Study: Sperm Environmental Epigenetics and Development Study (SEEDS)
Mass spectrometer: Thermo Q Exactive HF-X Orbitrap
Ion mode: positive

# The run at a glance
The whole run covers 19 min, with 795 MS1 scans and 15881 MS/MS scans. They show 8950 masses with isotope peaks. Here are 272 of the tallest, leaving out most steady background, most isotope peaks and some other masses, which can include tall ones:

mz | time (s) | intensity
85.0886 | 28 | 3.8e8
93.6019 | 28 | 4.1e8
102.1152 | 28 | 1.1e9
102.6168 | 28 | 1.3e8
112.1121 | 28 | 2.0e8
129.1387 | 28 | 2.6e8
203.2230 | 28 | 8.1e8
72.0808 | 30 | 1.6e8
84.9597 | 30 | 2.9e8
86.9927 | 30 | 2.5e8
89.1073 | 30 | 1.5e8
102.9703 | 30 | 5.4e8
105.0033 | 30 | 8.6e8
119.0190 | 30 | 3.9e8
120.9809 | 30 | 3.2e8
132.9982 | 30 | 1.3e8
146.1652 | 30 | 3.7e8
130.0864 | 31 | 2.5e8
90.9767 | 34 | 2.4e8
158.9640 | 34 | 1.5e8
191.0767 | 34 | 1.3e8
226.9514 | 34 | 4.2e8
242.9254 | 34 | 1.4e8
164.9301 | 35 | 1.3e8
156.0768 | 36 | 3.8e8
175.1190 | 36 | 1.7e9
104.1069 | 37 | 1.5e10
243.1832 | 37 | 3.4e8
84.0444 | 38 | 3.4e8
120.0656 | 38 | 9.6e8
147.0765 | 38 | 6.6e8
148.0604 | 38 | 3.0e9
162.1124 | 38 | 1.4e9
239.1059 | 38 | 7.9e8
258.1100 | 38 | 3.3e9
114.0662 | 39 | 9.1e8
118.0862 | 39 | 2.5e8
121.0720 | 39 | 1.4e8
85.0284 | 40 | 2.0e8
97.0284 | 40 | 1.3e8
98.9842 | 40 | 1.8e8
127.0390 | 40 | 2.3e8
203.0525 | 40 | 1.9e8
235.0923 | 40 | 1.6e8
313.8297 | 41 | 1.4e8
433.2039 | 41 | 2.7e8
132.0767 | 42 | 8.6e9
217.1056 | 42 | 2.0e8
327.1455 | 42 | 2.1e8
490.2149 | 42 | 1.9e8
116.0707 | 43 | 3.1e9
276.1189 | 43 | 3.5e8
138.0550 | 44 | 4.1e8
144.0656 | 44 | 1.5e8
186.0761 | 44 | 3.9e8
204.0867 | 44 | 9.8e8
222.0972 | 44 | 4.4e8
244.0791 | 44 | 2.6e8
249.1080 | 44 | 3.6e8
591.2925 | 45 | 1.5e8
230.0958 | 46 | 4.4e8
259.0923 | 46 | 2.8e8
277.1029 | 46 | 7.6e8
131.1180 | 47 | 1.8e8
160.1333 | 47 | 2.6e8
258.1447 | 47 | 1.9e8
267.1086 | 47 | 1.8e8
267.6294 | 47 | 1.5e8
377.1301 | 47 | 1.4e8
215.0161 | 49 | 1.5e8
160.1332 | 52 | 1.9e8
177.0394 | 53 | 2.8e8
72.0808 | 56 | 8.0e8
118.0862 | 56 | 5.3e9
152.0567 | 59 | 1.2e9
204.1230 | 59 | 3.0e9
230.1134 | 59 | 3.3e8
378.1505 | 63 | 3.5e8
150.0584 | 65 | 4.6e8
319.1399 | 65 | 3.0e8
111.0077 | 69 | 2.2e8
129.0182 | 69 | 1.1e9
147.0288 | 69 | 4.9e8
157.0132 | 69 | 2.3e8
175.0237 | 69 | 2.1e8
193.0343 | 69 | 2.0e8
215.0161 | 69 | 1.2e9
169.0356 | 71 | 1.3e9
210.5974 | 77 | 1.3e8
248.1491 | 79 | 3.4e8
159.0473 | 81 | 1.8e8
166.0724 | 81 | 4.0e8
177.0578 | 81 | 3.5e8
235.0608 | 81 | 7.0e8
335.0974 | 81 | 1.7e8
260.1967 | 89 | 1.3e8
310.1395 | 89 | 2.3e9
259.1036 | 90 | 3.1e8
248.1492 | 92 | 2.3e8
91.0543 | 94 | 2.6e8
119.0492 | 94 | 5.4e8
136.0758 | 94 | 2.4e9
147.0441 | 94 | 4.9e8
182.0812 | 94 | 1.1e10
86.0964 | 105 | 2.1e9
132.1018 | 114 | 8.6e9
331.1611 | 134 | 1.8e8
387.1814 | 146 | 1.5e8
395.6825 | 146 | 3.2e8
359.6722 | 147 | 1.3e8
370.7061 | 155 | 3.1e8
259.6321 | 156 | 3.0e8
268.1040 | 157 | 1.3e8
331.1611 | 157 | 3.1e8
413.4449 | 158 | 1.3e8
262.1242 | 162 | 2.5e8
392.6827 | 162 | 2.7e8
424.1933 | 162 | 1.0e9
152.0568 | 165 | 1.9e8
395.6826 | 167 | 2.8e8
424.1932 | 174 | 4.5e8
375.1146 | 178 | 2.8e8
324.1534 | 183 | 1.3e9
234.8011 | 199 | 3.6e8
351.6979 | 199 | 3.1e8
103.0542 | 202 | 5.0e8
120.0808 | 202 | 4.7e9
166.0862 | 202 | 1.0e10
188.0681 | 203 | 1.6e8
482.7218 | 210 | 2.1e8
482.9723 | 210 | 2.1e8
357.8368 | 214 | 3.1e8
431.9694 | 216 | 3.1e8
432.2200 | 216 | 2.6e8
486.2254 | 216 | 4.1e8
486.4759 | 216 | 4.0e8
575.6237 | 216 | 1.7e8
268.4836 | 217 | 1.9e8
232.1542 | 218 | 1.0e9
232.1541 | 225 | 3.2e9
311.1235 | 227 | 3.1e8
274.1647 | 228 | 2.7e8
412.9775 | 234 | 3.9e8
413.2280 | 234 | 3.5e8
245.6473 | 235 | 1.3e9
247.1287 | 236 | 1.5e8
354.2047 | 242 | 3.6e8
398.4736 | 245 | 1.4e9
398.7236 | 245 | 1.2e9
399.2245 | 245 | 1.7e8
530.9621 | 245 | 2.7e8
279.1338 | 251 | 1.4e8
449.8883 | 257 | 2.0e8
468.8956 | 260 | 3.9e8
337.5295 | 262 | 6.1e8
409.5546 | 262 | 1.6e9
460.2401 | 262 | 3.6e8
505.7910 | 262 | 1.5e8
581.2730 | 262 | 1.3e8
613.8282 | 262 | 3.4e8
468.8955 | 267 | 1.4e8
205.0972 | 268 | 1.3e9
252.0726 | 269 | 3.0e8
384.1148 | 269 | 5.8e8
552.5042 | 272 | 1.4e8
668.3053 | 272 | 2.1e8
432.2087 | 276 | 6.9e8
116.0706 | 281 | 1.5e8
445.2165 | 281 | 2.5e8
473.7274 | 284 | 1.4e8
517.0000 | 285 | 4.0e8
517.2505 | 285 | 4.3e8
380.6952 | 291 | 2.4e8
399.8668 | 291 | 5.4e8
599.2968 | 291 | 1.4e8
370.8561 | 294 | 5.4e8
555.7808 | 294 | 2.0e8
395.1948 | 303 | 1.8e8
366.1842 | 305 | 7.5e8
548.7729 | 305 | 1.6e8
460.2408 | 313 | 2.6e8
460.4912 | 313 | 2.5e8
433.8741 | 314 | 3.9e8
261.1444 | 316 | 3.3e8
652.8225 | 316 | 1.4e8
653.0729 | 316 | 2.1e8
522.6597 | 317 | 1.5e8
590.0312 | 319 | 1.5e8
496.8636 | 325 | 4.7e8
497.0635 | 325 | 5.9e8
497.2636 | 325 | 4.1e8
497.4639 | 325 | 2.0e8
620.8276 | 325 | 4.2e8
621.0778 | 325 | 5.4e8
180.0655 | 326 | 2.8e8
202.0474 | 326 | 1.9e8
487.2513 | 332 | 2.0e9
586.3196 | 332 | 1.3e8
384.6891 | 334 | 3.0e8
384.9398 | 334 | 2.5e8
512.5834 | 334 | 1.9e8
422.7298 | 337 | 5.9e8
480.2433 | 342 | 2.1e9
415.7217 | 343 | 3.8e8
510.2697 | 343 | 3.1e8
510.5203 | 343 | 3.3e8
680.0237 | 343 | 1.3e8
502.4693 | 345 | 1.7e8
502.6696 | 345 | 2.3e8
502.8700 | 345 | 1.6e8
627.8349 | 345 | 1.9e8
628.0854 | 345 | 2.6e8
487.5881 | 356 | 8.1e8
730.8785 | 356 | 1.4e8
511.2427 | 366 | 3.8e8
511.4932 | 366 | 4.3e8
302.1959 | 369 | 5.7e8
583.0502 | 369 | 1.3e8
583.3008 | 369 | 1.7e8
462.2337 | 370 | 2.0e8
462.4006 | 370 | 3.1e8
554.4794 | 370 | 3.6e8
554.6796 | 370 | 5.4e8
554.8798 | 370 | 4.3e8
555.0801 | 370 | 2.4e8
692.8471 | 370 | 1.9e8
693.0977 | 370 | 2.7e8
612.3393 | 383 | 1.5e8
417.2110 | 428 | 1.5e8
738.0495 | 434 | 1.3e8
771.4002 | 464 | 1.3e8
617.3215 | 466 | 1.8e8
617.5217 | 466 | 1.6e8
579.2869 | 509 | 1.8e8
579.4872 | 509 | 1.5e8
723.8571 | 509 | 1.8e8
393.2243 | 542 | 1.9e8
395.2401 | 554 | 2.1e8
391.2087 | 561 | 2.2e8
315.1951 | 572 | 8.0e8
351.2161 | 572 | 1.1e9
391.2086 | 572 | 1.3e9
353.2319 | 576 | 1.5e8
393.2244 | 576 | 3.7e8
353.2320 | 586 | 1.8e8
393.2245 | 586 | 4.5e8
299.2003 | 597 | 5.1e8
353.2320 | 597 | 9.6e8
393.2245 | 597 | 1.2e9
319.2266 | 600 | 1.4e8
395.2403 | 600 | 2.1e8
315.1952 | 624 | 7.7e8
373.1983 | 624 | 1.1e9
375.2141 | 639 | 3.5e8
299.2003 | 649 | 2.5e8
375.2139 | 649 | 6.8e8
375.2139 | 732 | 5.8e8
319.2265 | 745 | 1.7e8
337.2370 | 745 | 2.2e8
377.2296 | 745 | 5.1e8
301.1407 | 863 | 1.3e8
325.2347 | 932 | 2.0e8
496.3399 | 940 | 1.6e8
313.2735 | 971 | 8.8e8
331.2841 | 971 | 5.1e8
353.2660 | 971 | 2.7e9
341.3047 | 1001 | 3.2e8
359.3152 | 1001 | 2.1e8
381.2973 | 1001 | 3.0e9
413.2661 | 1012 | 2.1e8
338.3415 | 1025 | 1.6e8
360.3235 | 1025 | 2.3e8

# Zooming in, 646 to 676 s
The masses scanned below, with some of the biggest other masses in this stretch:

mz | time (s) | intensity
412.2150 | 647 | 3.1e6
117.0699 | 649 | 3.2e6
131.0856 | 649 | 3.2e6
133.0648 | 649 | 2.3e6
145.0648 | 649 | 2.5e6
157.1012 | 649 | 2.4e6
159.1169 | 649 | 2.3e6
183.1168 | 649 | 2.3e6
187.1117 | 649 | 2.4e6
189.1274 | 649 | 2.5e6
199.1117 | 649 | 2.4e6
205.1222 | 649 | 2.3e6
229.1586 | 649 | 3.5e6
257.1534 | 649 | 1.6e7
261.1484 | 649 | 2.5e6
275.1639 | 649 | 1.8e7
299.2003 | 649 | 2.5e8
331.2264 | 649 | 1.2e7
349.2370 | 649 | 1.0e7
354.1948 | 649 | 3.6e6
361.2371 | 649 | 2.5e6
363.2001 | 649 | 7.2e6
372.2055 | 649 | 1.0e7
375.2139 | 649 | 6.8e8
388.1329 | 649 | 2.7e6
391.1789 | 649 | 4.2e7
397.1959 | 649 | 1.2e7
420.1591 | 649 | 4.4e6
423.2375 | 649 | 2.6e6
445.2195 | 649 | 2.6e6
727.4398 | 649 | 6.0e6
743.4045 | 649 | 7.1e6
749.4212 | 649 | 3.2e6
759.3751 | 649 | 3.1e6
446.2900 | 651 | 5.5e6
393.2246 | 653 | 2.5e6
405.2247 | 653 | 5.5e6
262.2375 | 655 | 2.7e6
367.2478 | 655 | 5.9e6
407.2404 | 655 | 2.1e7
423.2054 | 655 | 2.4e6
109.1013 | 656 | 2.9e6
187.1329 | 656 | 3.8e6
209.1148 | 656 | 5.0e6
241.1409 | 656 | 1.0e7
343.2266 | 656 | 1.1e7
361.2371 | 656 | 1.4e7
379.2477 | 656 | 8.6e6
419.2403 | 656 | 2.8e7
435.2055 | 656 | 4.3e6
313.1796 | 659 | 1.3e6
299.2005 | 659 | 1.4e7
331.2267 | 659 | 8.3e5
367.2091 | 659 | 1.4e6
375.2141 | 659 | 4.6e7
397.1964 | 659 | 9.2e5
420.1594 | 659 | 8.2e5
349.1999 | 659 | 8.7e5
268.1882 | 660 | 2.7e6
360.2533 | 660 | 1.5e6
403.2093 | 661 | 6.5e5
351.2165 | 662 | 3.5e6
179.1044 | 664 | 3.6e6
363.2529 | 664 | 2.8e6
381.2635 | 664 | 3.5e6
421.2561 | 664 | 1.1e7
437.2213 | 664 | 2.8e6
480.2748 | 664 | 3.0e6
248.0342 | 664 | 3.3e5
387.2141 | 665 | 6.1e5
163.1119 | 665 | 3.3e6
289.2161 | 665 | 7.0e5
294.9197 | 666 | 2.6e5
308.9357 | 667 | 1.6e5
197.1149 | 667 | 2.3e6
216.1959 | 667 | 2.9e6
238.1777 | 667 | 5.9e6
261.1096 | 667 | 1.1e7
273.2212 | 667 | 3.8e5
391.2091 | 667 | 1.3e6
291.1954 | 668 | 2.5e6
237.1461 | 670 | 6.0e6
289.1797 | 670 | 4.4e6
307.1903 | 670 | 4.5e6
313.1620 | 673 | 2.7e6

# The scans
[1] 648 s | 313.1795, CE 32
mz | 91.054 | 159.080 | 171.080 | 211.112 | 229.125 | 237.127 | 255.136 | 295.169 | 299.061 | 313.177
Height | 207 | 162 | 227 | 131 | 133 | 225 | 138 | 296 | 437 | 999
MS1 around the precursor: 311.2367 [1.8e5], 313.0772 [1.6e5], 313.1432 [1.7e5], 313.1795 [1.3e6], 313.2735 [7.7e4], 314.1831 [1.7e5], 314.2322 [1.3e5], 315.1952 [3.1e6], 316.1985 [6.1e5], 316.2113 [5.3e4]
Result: Losses from the precursor: H2O to 295.169. By mass alone: 91.054 C7H7+. Commonly read as 91.054 (benzyl or tropylium), though other structures fit. Formula: undetermined. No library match.

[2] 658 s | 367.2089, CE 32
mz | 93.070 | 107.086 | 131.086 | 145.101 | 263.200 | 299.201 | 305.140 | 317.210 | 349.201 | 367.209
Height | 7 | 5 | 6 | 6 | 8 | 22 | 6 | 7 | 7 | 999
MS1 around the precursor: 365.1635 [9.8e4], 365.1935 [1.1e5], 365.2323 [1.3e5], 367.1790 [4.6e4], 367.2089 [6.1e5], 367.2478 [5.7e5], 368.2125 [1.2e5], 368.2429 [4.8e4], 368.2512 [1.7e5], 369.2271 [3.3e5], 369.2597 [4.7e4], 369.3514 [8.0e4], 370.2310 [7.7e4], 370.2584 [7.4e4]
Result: Tentative composition C18H32NaO6+. A better scan would help confirm this. The spectrum may be mixed.

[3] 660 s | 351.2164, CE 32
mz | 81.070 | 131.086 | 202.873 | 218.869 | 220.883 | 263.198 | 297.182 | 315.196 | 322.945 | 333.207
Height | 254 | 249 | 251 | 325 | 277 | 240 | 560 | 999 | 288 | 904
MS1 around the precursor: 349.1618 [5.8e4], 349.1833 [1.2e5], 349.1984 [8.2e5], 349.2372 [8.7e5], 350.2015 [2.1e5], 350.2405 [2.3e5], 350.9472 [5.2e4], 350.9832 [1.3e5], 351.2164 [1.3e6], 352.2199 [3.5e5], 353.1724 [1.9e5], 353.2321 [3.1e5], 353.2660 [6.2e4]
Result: Losses from the precursor: H2O to 333.207, 2 H2O to 315.196. By mass alone: 131.086 C10H11+, 81.070 C6H9+. Formula: undetermined. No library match.

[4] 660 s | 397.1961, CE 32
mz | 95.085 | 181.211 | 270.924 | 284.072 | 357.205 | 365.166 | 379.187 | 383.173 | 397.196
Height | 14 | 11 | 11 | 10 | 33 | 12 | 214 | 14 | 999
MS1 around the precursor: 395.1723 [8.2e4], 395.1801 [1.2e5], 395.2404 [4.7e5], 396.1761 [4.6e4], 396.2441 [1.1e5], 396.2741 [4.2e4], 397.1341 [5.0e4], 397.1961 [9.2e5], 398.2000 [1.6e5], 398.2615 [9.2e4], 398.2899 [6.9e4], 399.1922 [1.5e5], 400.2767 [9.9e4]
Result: Losses from the precursor: H2O to 379.187. Formula: undetermined. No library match.

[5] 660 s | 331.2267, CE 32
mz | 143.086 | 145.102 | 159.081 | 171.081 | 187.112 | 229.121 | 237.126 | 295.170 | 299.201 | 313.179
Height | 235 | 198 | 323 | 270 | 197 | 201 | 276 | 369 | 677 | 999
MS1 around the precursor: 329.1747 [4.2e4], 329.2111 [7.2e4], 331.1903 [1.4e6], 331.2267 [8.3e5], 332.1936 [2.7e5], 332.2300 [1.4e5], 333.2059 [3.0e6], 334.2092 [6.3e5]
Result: Composition C21H31O3+; not identified further. A better scan would help confirm this. The spectrum may be mixed.
Peak formulas, by exact mass: m/z 143.086 C11H11+; m/z 145.102 C11H13+; m/z 159.081 C11H11O+; m/z 171.081 C12H11O+; m/z 187.112 C13H15O+; m/z 299.201 C20H27O2+ loss of CH4O

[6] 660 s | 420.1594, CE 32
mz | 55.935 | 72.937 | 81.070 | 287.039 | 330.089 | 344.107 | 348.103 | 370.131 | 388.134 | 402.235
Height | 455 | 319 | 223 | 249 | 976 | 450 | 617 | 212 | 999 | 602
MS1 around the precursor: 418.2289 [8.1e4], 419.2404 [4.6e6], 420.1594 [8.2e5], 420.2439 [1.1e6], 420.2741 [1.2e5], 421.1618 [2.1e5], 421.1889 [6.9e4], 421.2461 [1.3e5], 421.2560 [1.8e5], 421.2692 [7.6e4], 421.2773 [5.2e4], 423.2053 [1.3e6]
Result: Reads as iron adduct ion (FeC18H35NO4Cl+). A better scan would help confirm this. The spectrum may be mixed.

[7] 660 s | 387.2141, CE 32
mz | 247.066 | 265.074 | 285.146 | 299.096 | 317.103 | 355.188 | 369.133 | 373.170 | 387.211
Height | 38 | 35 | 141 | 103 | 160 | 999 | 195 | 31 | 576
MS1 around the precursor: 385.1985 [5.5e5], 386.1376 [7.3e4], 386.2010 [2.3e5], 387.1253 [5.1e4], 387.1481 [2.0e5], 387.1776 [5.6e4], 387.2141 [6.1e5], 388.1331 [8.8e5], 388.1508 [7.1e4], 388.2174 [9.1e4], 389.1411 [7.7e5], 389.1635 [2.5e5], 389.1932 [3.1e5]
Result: Losses from the precursor: CH4O to 355.188. Tentative formulas, best first: C16H36O8P+ 0.55. The first would be C16H35O8P as [M+H]+. Under C16H36O8P+: fragment formulas: 355.188 C15H32O7P+, 285.146 C11H26O6P+. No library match.

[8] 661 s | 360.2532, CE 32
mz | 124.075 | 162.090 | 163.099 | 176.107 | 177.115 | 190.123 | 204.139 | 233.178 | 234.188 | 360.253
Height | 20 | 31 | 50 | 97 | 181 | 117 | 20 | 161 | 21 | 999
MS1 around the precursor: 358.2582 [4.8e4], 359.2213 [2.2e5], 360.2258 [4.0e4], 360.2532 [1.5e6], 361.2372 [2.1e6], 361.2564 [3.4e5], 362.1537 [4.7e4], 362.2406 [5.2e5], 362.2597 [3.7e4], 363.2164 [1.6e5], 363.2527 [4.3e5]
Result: Composition C22H34NO3+; not identified further.
Peak formulas, by exact mass: m/z 124.075 C7H10NO+; m/z 162.090 C10H12NO+; m/z 163.099 C10H13NO+•; m/z 176.107 C11H14NO+; m/z 190.123 C12H16NO+; m/z 204.139 C13H18NO+; m/z 233.178 C15H23NO+•; m/z 360.253 precursor

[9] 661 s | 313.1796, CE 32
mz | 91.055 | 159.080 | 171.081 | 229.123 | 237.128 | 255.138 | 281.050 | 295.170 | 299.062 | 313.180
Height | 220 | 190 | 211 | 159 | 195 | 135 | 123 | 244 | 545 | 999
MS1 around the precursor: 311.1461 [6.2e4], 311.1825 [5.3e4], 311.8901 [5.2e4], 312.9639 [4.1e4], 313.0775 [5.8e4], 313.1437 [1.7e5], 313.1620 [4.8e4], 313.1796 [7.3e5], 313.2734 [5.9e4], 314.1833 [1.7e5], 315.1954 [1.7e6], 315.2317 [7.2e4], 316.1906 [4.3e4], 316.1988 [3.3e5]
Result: Losses from the precursor: H2O to 295.170. By mass alone: 91.055 C7H7+. Commonly read as 91.055 (benzyl or tropylium), though other structures fit. Formula: undetermined. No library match.

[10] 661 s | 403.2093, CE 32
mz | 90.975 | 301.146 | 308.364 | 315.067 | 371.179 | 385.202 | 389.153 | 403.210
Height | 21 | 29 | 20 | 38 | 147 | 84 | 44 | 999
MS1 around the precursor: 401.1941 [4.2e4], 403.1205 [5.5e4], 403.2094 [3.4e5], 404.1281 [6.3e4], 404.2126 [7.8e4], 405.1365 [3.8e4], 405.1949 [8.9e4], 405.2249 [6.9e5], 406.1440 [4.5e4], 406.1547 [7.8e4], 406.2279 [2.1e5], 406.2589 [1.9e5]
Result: Tentative composition C21H32NaO6+. A better scan would help confirm this.

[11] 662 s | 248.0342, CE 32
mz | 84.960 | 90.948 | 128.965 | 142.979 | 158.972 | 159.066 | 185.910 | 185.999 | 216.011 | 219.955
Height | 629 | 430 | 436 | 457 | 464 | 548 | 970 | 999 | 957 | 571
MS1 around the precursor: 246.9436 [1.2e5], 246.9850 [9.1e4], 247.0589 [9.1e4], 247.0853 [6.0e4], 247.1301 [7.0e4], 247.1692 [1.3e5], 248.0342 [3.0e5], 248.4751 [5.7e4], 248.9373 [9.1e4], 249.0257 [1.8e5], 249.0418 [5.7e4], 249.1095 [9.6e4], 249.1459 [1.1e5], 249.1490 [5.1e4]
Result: Likely inorganic or metal-containing ion.

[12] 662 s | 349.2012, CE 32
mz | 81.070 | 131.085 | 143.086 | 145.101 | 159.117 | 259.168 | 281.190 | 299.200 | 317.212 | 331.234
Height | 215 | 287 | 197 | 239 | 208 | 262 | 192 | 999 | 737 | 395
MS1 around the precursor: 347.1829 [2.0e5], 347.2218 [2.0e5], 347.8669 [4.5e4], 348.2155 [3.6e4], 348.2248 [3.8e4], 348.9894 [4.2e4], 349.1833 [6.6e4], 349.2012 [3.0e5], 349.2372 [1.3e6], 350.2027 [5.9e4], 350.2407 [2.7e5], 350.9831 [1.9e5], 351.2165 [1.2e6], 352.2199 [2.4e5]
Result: By mass alone: 159.117 C12H15+, 145.101 C11H13+, 143.086 C11H11+, 131.085 C10H11+, 81.070 C6H9+. Formula: undetermined. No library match. The spectrum may be mixed.

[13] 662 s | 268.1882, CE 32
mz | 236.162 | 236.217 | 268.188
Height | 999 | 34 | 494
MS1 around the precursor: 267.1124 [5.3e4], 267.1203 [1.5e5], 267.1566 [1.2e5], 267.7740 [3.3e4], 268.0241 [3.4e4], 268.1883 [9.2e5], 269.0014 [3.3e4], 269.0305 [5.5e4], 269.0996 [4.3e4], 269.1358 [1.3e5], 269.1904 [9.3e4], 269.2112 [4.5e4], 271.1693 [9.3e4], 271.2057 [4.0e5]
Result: Tentative composition C13H27NNaO3+. A better scan would help confirm this.
Peak formulas, by exact mass: m/z 236.162 C12H23NNaO2+ loss of CH4O; m/z 268.188 precursor

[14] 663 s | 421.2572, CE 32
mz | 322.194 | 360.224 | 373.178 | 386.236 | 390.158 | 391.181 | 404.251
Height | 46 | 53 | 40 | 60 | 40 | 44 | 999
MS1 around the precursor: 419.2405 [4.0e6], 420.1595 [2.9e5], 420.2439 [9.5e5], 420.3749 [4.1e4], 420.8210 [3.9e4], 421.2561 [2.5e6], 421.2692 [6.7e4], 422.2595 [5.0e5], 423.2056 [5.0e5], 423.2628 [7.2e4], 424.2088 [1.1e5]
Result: Tentative composition C22H38NaO6+. A better scan would help confirm this.

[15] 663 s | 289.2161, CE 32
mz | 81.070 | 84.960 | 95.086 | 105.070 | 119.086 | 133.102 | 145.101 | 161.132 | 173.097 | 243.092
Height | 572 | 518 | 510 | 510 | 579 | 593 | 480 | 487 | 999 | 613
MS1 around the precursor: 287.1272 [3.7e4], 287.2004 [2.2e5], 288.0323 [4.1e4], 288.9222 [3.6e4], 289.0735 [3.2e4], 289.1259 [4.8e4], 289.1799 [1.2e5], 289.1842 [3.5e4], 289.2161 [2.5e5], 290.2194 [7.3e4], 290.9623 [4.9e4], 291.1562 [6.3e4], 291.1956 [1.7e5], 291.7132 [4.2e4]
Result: By mass alone: 161.132 C12H17+, 145.101 C11H13+, 119.086 C9H11+, 105.070 C8H9+, 95.086 C7H11+, 81.070 C6H9+. Formula: undetermined. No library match. The spectrum may be mixed.

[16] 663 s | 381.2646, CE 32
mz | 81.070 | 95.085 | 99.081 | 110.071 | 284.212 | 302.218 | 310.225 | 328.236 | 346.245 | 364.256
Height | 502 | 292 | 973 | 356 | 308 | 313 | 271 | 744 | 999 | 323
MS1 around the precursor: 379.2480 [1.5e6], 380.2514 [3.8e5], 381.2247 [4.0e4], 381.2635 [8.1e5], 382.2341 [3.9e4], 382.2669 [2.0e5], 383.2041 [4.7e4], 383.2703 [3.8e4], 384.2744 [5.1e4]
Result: Composition C22H37O5+; not identified further. A better scan would help confirm this. Much of the strong signal is not assigned to this ion.

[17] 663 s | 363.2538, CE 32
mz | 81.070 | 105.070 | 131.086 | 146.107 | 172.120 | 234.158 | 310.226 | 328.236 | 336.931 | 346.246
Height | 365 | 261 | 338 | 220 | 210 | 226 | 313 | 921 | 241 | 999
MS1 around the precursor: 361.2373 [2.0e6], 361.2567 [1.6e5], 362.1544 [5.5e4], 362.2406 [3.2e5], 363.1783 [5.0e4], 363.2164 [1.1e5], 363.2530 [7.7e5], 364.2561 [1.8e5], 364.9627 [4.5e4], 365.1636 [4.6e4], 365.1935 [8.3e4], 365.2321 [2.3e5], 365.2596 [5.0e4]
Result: Composition C22H35O4+; not identified further. A better scan would help confirm this. Much of the strong signal is not assigned to this ion.

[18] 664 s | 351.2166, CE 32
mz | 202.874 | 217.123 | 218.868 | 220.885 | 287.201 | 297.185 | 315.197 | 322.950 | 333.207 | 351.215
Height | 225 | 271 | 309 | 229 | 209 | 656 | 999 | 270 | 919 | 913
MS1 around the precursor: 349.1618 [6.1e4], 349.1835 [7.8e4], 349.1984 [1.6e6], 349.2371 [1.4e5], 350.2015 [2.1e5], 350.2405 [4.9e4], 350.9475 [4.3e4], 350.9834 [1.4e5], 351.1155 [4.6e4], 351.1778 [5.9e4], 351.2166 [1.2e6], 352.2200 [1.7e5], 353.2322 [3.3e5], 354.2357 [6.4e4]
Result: Likely formula C20H30O5 ([M+H]+, ion C20H31O5+).
Structure candidates for C20H30O5 [M+H]+, most likely first: 0.12 19-hydroxy-PGB2, CC(O)CCCC(O)C=CC1=C(CC=CCCCC(=O)O)C(=O)CC1; 0.88 not listed
Peak formulas, by exact mass: m/z 217.123 C14H17O2+; m/z 287.201 C19H27O2+ loss of CH2O2 + H2O; m/z 297.185 C20H25O2+ loss of 3 H2O; m/z 333.207 C20H29O4+ loss of H2O; m/z 351.215 precursor

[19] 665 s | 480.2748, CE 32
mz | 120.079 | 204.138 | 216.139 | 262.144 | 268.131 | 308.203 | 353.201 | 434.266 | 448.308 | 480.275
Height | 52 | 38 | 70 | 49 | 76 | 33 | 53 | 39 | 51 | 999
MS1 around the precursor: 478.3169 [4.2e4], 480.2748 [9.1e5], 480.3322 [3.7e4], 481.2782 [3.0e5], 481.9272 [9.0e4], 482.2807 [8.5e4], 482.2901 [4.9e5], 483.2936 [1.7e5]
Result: Likely formula C29H37NO5 ([M+H]+, ion C29H38NO5+).
Peak formulas, by exact mass: m/z 204.138 C13H18NO+; m/z 216.139 C14H18NO+; m/z 262.144 C15H20NO3+; m/z 268.131 C14H20O5+•; m/z 480.275 precursor

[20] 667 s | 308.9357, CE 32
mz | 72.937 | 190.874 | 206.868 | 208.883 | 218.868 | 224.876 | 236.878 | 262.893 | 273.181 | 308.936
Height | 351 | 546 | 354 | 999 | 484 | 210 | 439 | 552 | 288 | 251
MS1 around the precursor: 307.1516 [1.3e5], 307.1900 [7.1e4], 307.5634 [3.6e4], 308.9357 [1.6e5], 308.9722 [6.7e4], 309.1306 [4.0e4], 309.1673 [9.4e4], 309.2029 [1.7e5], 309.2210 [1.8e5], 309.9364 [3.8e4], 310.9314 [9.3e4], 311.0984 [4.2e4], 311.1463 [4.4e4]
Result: Likely inorganic or metal-containing ion. The spectrum may be mixed.

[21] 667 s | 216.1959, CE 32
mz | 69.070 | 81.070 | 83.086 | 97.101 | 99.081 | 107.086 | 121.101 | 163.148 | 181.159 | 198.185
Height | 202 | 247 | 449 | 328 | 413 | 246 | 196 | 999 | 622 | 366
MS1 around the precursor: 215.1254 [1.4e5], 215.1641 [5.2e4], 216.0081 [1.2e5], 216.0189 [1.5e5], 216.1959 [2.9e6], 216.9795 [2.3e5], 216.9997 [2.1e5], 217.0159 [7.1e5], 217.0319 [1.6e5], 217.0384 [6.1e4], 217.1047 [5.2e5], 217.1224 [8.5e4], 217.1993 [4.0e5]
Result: Composition C12H26NO2+; not identified further.
Peak formulas, by exact mass: m/z 69.070 C5H9+; m/z 81.070 C6H9+; m/z 83.086 C6H11+; m/z 97.101 C7H13+; m/z 99.081 C6H11O+; m/z 107.086 C8H11+; m/z 121.101 C9H13+; m/z 163.148 C12H19+ loss of 2 H2O + NH3; m/z 181.159 C12H21O+ loss of H2O + NH3; m/z 198.185 C12H24NO+ loss of H2O

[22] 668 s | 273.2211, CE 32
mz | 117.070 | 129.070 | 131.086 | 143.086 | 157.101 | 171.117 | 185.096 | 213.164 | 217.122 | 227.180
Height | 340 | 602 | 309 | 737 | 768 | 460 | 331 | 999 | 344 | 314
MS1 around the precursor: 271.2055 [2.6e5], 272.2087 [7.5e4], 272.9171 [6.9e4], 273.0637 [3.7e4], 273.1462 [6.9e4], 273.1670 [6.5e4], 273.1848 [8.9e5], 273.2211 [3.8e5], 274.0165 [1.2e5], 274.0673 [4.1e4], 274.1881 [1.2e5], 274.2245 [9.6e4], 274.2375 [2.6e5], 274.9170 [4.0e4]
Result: Composition C19H29O+; not identified further.
Peak formulas, by exact mass: m/z 117.070 C9H9+; m/z 129.070 C10H9+; m/z 131.086 C10H11+; m/z 143.086 C11H11+; m/z 157.101 C12H13+; m/z 171.117 C13H15+; m/z 213.164 C16H21+ loss of C3H8O; m/z 227.180 C17H23+ loss of C2H6O

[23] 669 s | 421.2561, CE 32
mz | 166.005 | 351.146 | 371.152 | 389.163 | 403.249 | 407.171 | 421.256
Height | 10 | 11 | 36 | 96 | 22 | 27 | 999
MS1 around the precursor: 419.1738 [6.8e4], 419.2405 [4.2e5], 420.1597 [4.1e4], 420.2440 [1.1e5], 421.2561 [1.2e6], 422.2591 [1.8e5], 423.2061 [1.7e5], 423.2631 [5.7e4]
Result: Composition C22H38NaO6+; not identified further. A better scan would help confirm this.

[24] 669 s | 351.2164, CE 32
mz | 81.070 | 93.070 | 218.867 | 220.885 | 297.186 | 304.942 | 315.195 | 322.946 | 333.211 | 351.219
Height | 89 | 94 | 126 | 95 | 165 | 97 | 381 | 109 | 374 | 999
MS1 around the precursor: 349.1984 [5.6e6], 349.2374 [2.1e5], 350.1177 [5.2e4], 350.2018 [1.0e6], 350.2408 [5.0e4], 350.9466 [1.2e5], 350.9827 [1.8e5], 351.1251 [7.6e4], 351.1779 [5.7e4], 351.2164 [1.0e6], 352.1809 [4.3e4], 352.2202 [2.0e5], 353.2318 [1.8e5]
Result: Likely formula C20H30O5 ([M+H]+, ion C20H31O5+).
Structure candidates for C20H30O5 [M+H]+, most likely first: 0.12 19-hydroxy-PGB2, CC(O)CCCC(O)C=CC1=C(CC=CCCCC(=O)O)C(=O)CC1; 0.88 not listed
Peak formulas, by exact mass: m/z 81.070 C6H9+; m/z 93.070 C7H9+; m/z 297.186 C20H25O2+ loss of 3 H2O; m/z 315.195 C20H27O3+ loss of 2 H2O; m/z 351.219 precursor

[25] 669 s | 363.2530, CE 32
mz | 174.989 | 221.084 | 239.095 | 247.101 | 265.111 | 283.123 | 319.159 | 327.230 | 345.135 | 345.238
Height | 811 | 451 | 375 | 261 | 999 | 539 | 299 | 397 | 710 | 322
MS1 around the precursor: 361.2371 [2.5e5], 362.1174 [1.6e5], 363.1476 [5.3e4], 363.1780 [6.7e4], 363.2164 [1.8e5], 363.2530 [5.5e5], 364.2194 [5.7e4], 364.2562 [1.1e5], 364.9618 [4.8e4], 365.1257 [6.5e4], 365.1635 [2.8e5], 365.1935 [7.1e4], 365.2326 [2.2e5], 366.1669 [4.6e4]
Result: Composition C22H35O4+; not identified further. A better scan would help confirm this. Much of the strong signal is not assigned to this ion.

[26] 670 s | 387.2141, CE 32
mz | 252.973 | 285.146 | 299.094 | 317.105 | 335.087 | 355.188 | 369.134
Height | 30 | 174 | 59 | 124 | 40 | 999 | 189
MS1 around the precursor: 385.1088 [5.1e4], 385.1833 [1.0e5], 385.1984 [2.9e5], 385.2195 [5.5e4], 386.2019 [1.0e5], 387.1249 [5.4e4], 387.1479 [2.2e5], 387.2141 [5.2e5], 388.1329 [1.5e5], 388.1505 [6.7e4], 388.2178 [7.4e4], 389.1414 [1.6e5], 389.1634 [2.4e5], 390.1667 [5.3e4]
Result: Tentative composition C21H32NaO5+. A better scan would help confirm this.
Peak formulas, by exact mass: m/z 285.146 C16H22NaO3+; m/z 355.188 C20H28NaO4+ loss of CH4O

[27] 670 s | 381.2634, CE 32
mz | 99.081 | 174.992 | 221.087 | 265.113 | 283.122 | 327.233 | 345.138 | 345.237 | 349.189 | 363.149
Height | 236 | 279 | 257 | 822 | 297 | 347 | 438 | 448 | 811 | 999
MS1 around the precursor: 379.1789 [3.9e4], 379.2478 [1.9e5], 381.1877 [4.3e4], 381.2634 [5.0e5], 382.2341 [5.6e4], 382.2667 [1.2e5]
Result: Composition C22H37O5+; not identified further. A better scan would help confirm this. Much of the strong signal is not assigned to this ion.

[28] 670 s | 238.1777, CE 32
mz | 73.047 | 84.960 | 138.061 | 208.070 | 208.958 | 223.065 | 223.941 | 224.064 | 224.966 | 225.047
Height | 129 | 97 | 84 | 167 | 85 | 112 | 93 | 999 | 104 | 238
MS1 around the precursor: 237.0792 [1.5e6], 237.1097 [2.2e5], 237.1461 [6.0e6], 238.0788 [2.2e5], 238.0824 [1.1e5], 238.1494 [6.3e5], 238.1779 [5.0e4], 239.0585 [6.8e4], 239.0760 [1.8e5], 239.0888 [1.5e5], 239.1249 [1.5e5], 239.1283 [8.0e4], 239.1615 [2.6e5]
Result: Tentative composition C12H25NNaO2+. Another ion of the same compound would help confirm this. The spectrum may be mixed.

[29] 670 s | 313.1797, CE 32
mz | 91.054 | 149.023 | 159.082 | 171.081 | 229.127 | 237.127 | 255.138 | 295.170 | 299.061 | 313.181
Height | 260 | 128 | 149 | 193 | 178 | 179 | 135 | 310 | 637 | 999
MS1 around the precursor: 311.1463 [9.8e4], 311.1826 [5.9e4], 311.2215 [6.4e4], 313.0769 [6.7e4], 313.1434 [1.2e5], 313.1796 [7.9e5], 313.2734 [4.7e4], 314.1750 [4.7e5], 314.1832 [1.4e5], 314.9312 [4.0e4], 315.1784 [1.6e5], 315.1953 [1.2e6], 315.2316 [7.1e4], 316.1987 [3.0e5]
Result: Losses from the precursor: H2O to 295.170. By mass alone: 91.054 C7H7+. Commonly read as 91.054 (benzyl or tropylium), though other structures fit. Formula: undetermined. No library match.

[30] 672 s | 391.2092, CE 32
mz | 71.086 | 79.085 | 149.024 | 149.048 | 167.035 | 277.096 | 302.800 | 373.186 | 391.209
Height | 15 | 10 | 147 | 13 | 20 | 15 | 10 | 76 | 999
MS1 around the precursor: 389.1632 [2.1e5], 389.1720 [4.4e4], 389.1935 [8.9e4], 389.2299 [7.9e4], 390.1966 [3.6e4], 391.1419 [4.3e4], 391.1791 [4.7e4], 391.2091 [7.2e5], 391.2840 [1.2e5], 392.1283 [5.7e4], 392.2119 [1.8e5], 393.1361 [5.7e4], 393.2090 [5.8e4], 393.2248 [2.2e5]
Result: Likely formula C20H32O6 ([M+Na]+, ion C20H32NaO6+). A better scan would help confirm this.
Peak formulas, by exact mass: m/z 71.086 C5H11+; m/z 149.024 C8H5O3+; m/z 391.209 precursor

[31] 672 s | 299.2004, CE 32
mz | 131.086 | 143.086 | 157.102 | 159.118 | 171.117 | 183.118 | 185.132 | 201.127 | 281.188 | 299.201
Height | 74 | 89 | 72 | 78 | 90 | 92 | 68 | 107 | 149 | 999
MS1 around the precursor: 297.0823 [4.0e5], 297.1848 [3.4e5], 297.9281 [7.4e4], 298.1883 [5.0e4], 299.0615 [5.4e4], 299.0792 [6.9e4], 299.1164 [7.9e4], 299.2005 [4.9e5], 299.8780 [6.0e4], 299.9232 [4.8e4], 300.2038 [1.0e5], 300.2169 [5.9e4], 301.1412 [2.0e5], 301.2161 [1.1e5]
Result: Composition C20H27O2+; not identified further.
Structure candidates for C20H30O4 [M+H-2H2O]+, most likely first: 0.12 Prostaglandin J2, CCCCCC(O)C=CC1C(=O)C=CC1CC=CCCCC(=O)O; 0.88 not listed
Peak formulas, by exact mass: m/z 131.086 C10H11+; m/z 143.086 C11H11+; m/z 157.102 C12H13+; m/z 159.118 C12H15+; m/z 171.117 C13H15+; m/z 183.118 C14H15+; m/z 185.132 C14H17+; m/z 201.127 C14H17O+ loss of C6H10O; m/z 299.201 precursor

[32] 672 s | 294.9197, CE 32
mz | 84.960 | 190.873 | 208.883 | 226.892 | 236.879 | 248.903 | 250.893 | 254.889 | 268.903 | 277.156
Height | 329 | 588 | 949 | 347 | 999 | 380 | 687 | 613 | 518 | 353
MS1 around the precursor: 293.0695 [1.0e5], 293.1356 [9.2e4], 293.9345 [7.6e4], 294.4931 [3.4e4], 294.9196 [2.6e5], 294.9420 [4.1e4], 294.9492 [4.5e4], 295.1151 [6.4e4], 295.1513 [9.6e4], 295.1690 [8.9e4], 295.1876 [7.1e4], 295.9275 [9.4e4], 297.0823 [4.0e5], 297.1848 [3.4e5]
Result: Likely inorganic or metal-containing ion. The spectrum may be mixed.

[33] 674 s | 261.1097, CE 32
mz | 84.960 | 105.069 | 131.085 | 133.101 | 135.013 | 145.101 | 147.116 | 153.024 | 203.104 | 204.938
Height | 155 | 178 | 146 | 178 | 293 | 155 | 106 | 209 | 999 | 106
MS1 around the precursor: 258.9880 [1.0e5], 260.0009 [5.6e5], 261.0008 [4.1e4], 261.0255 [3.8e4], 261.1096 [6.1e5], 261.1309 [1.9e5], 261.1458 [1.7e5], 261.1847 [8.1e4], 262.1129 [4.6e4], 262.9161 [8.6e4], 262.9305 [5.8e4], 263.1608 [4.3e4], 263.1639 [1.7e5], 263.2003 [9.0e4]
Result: By mass alone: 145.101 C11H13+, 131.085 C10H11+. Formula: undetermined. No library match.

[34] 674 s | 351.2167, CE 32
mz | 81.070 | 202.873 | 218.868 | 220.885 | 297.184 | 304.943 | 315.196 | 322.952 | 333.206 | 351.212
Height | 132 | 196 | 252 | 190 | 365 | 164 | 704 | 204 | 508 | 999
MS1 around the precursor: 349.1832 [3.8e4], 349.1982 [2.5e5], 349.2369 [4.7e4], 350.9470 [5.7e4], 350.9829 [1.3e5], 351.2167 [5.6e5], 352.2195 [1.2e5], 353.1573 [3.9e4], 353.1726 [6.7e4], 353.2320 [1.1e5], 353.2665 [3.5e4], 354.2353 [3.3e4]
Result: Losses from the precursor: H2O to 333.206, 2 H2O to 315.196, 3 H2O to 297.184. Tentative formulas, best first: C20H31O5+ 0.94. The first would be C20H30O5 as [M+H]+. Under C20H31O5+: assigned ions: 333.206 C20H29O4+, 315.196 C20H27O3+, 297.184 C20H25O2+, 81.070 C6H9+. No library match.

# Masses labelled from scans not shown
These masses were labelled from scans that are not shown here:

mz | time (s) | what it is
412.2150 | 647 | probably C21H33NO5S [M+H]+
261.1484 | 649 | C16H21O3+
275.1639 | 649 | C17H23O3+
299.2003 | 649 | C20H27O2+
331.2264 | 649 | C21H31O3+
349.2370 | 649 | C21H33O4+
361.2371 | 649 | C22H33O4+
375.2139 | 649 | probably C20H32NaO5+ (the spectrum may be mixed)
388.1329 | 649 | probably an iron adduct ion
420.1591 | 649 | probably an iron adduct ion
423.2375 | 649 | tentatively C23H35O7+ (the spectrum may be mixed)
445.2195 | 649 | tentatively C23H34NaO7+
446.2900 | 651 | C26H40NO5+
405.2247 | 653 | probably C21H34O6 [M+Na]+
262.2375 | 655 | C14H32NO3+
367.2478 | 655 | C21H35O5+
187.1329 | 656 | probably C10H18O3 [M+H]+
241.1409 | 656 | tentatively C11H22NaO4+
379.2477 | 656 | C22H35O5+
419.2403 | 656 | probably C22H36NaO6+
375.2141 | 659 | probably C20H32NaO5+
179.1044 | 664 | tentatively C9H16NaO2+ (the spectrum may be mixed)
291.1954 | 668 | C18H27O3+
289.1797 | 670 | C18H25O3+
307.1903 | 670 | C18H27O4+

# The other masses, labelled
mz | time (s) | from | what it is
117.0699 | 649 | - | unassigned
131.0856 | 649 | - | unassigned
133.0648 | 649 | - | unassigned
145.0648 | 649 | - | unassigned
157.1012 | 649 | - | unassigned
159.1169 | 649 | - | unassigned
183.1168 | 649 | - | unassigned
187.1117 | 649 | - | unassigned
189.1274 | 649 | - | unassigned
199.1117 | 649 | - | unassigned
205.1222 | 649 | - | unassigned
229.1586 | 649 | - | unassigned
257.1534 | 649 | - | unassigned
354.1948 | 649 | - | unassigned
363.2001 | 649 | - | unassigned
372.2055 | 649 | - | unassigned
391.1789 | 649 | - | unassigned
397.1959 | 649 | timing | probably [M+2Na-H]+ of the molecule that gives 375.2139 (C20H32O5)
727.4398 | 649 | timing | probably [2M+Na]+ of the molecule that gives 375.2139 (C20H32O5)
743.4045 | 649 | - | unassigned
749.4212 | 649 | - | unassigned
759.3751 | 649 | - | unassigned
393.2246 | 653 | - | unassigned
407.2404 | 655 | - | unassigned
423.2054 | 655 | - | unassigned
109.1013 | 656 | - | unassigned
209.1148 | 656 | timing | probably [M+Na]+ of the molecule that gives 187.1329 (C10H18O3)
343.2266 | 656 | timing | probably [M+H-2H2O]+ of the molecule that gives 379.2477 (C22H34O5)
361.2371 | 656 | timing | probably [M+H-H2O]+ of the molecule that gives 379.2477 (C22H34O5)
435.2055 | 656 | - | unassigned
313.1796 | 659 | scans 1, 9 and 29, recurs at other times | unassigned (perhaps background, or a peak's tail)
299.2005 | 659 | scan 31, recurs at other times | C20H27O2+ (perhaps background, or a peak's tail)
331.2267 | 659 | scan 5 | probably C21H31O3+ (the spectrum may be mixed)
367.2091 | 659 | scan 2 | tentatively C18H32NaO6+ (the spectrum may be mixed)
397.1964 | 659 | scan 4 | unassigned
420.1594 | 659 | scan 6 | probably an iron adduct ion
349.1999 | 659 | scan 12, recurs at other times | unassigned (perhaps background, or a peak's tail)
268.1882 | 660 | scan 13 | tentatively C13H27NNaO3+
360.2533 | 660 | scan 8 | C22H34NO3+
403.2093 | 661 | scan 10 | tentatively C21H32NaO6+
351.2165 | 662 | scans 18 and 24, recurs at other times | probably C20H30O5 [M+H]+ (perhaps background, or a peak's tail)
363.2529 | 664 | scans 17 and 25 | probably C22H35O4+ (the spectrum may be mixed)
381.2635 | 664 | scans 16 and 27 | probably C22H37O5+ (the spectrum may be mixed)
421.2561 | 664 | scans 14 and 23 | tentatively C22H38NaO6+
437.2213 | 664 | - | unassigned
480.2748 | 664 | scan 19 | probably C29H37NO5 [M+H]+
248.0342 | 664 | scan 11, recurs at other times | probably an inorganic or metal-containing ion (perhaps background, or a peak's tail)
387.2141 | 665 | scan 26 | tentatively C21H32NaO5+
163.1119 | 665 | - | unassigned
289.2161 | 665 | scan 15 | unassigned
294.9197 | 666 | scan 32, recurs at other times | probably an inorganic or metal-containing ion (perhaps background, or a peak's tail)
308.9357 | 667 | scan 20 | probably an inorganic or metal-containing ion
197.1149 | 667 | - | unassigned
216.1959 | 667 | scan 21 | C12H26NO2+
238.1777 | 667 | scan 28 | tentatively C12H25NNaO2+ (the spectrum may be mixed)
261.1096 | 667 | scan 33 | unassigned
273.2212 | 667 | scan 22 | C19H29O+
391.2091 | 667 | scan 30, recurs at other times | probably C20H32O6 [M+Na]+ (perhaps background, or a peak's tail)
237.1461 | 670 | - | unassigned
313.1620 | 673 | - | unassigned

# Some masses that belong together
- At 649 s, 3 masses probably come from one molecule, C20H32O5: 375.2139 [M+Na]+, 397.1959 [M+2Na-H]+ and 727.4398 [2M+Na]+.
- At 656 s, 2 masses probably come from one molecule, C10H18O3: 187.1329 [M+H]+ and 209.1148 [M+Na]+.
- At 656 s, 3 masses probably come from one molecule, C22H34O5: 379.2477 [M+H]+, 361.2371 [M+H-H2O]+ and 343.2266 [M+H-2H2O]+.